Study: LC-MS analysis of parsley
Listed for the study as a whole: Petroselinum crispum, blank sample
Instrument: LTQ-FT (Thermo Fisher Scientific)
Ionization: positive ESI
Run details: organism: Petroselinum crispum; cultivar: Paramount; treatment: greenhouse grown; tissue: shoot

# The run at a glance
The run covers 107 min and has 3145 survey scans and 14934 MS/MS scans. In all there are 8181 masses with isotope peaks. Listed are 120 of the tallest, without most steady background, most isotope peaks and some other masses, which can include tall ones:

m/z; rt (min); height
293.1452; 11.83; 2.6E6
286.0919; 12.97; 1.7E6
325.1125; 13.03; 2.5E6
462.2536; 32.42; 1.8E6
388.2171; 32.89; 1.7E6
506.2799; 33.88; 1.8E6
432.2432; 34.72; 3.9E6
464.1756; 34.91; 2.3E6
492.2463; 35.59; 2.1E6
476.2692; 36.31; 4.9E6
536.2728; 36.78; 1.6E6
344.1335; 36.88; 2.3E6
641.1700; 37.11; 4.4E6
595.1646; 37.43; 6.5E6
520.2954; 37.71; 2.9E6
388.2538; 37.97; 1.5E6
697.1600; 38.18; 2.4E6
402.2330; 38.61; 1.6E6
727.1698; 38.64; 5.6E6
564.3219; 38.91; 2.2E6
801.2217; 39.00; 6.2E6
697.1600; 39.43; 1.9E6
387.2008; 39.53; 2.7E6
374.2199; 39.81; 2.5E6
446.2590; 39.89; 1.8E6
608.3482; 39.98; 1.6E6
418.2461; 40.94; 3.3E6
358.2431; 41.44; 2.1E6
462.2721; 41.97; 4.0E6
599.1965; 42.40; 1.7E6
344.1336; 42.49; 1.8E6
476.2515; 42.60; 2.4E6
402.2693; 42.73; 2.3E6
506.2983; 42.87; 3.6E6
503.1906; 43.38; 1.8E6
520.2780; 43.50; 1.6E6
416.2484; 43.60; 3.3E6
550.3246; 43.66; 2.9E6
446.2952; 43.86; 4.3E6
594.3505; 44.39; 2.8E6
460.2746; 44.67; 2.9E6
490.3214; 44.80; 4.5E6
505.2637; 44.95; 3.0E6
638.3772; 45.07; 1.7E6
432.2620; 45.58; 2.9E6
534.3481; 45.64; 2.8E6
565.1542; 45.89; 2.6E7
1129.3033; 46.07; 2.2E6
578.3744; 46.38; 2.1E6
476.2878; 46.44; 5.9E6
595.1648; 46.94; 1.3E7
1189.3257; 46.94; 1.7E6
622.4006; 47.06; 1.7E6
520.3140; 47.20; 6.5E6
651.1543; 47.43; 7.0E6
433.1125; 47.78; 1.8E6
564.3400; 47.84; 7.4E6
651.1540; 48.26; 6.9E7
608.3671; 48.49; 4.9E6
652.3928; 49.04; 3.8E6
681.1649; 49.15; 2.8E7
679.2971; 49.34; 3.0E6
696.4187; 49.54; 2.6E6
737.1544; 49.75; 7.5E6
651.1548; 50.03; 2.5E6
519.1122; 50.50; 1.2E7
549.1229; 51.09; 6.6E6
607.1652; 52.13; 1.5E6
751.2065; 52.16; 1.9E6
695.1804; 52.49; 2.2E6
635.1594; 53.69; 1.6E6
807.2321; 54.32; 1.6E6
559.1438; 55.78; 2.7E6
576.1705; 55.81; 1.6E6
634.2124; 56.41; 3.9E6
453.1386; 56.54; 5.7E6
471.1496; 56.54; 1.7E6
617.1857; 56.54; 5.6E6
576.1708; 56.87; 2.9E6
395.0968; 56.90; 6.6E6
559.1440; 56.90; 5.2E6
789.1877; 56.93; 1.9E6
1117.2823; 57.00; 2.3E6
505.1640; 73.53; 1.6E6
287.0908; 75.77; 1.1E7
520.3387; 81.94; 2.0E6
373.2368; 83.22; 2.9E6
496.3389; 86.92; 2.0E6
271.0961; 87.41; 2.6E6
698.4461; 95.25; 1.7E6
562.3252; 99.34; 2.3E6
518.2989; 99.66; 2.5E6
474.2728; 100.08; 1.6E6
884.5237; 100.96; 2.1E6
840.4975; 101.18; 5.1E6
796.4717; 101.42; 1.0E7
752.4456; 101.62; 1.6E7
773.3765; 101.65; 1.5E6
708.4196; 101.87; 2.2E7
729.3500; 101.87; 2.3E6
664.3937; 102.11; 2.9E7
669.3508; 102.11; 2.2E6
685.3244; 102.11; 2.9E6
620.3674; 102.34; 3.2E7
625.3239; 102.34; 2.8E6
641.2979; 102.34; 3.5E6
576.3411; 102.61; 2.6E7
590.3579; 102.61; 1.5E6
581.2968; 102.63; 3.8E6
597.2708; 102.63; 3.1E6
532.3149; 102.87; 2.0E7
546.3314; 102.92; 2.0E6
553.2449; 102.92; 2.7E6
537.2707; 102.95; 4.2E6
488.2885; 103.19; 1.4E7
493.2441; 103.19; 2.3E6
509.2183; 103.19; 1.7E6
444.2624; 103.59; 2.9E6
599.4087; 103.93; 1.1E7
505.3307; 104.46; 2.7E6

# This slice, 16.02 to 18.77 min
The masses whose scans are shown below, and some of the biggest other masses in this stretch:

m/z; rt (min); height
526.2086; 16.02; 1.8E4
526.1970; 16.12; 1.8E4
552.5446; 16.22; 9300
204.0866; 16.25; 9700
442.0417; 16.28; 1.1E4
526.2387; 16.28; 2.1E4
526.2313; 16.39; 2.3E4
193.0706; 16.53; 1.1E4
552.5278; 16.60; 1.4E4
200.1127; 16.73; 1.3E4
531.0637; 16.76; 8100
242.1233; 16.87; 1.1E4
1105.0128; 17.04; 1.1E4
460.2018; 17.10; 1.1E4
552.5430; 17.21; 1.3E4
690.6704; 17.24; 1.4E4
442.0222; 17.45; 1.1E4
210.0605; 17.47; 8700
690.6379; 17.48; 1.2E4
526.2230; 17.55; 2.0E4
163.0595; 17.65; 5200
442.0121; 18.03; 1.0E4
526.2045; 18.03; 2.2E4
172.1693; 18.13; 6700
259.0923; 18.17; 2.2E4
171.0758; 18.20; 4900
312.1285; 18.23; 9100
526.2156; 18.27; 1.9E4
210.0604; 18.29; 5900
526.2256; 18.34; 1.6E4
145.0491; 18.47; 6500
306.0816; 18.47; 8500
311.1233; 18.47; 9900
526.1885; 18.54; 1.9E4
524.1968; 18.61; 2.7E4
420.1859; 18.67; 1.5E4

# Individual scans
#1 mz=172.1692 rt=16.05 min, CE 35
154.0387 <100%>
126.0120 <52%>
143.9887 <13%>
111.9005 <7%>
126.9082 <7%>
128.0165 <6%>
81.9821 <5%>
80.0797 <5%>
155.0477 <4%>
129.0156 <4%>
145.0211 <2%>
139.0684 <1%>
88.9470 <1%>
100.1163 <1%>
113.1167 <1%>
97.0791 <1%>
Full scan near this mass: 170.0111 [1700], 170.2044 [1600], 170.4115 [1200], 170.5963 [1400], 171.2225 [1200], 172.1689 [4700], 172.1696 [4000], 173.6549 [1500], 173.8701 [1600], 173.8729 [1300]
Ion formula probably C10H22NO+. Much of the strong signal is not assigned to this ion.

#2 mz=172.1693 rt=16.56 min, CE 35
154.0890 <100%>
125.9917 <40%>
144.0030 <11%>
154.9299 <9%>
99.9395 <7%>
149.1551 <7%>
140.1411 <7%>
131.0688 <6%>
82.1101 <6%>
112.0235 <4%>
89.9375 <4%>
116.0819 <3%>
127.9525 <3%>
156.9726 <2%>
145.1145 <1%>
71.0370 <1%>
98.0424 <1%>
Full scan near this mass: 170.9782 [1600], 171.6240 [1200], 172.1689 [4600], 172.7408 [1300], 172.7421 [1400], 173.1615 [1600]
Ion formula probably C10H22NO+. This scan alone may not settle the call. Much of the strong signal is not assigned to this ion.

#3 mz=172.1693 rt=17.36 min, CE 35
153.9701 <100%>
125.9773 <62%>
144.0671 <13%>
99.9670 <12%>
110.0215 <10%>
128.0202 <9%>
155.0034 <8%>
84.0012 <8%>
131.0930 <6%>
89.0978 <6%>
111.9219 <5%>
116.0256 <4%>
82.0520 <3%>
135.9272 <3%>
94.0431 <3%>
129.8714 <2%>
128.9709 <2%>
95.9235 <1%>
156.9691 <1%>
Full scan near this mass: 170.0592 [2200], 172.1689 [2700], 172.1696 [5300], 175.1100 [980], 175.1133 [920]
Ion formula probably C10H22NO+. Much of the strong signal is not assigned to this ion.

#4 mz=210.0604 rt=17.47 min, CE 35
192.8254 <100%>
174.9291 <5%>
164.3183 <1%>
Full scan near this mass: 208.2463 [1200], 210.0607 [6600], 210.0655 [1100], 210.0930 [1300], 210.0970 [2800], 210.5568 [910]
The ion is C6H12NO7+. This scan alone may not settle the call. Much of the strong signal is not assigned to this ion.

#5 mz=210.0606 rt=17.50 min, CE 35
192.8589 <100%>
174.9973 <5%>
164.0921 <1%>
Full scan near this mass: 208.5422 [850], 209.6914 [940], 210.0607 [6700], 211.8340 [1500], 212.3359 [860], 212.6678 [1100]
The ion is C6H12NO7+. This scan alone may not settle the call. Much of the strong signal is not assigned to this ion.

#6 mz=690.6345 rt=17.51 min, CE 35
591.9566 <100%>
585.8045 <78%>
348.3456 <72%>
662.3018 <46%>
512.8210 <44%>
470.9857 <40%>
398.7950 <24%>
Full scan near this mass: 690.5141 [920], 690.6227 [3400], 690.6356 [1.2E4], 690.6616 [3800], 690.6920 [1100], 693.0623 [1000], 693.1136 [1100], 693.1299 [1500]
Likely inorganic or metal-containing ion. Estimated probability 0.65.

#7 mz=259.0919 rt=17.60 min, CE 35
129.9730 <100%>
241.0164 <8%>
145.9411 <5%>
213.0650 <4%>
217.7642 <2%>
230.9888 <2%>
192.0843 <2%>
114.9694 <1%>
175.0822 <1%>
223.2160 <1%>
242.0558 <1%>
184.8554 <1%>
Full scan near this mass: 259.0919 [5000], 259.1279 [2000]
The ion is C10H15N2O6+. This scan alone may not settle the call. Much of the strong signal is not assigned to this ion.

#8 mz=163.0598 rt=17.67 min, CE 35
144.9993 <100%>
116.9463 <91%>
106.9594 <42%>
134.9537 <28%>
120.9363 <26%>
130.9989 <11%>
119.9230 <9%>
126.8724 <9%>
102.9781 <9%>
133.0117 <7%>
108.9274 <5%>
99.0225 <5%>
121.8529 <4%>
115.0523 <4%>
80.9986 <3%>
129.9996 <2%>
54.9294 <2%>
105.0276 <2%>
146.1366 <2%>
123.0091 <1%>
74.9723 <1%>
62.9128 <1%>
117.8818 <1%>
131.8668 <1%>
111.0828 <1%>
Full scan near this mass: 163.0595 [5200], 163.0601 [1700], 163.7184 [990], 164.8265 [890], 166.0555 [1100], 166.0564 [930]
Ion formula probably C6H11O5+. Another ion of the same compound would help confirm this. Much of the strong signal is not assigned to this ion.

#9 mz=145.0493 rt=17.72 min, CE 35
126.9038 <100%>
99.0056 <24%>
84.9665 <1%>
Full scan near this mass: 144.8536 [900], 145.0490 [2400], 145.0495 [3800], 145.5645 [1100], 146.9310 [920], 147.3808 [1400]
Ion formula probably C6H9O4+. Much of the strong signal is not assigned to this ion. The spectrum may be mixed.

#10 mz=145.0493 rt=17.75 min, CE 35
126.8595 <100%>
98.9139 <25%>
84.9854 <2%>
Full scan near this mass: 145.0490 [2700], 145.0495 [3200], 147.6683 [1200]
The ion is C6H9O4+. This scan alone may not settle the call. Much of the strong signal is not assigned to this ion.

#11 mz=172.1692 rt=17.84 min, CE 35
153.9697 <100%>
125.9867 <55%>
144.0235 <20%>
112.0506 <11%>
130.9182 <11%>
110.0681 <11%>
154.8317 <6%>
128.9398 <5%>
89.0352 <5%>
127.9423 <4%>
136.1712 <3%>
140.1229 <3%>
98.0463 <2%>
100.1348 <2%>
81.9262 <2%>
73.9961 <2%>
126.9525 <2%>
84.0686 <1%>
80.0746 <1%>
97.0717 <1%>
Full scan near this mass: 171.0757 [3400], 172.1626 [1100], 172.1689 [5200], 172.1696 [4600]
Ion formula probably C10H22NO+. Much of the strong signal is not assigned to this ion. The spectrum may be mixed.

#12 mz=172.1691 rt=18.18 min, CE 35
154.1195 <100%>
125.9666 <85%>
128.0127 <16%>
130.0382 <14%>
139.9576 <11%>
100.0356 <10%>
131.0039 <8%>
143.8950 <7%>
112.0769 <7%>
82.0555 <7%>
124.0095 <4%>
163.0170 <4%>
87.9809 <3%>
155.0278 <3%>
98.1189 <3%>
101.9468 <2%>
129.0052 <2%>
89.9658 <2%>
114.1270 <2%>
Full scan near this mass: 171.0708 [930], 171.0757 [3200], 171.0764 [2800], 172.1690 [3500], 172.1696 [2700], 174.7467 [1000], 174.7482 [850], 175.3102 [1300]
Ion formula probably C10H22NO+. This scan alone may not settle the call. Much of the strong signal is not assigned to this ion.

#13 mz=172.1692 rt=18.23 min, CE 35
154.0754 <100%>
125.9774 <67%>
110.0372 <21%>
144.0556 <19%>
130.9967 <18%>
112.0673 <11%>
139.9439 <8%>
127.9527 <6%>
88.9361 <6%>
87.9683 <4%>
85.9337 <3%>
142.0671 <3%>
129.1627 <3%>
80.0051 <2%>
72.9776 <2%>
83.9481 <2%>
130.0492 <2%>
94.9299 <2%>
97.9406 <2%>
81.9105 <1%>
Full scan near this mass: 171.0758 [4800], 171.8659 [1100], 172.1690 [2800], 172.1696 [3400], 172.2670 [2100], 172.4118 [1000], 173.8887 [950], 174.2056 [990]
Ion formula probably C10H22NO+. This scan alone may not settle the call. Much of the strong signal is not assigned to this ion. The spectrum may be mixed.

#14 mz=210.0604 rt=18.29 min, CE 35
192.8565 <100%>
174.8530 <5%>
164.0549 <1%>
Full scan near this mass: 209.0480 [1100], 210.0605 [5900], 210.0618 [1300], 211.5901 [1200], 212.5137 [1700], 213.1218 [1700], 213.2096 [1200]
The ion is C6H12NO7+. This scan alone may not settle the call. Much of the strong signal is not assigned to this ion.

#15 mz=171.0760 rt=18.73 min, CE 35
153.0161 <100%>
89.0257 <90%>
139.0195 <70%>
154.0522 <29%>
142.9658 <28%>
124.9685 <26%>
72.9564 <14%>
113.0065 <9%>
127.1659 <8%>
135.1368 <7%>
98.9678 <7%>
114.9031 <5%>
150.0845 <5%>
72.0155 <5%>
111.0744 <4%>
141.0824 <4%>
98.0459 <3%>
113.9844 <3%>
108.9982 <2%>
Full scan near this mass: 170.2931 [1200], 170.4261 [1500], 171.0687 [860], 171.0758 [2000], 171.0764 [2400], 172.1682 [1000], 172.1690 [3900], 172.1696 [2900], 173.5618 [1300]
Ion formula probably C7H11N2O3+. Much of the strong signal is not assigned to this ion. The spectrum may be mixed.

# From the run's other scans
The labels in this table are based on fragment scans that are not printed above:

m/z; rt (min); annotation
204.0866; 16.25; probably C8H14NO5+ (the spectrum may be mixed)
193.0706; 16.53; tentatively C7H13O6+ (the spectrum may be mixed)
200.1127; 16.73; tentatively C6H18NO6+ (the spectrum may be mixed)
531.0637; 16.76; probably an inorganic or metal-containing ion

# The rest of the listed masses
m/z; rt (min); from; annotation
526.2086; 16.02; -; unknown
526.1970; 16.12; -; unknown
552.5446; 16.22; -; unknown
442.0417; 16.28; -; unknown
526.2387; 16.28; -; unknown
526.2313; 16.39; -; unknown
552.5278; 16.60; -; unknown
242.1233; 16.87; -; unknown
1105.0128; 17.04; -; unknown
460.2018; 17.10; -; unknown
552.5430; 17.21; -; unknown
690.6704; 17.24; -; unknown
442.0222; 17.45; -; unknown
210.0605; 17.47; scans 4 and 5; probably C6H12NO7+ (the spectrum may be mixed)
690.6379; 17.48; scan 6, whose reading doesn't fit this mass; unknown
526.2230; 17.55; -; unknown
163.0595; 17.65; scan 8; tentatively C6H11O5+ (the spectrum may be mixed)
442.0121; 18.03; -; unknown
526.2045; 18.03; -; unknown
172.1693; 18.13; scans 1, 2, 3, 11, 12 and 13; tentatively C10H22NO+ (the spectrum may be mixed)
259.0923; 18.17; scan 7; probably C10H15N2O6+ (the spectrum may be mixed)
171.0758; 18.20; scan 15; tentatively C7H11N2O3+ (the spectrum may be mixed)
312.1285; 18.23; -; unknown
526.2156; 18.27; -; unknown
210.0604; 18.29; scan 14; probably C6H12NO7+ (the spectrum may be mixed)
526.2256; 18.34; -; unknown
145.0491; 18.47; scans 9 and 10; tentatively C6H9O4+ (the spectrum may be mixed)
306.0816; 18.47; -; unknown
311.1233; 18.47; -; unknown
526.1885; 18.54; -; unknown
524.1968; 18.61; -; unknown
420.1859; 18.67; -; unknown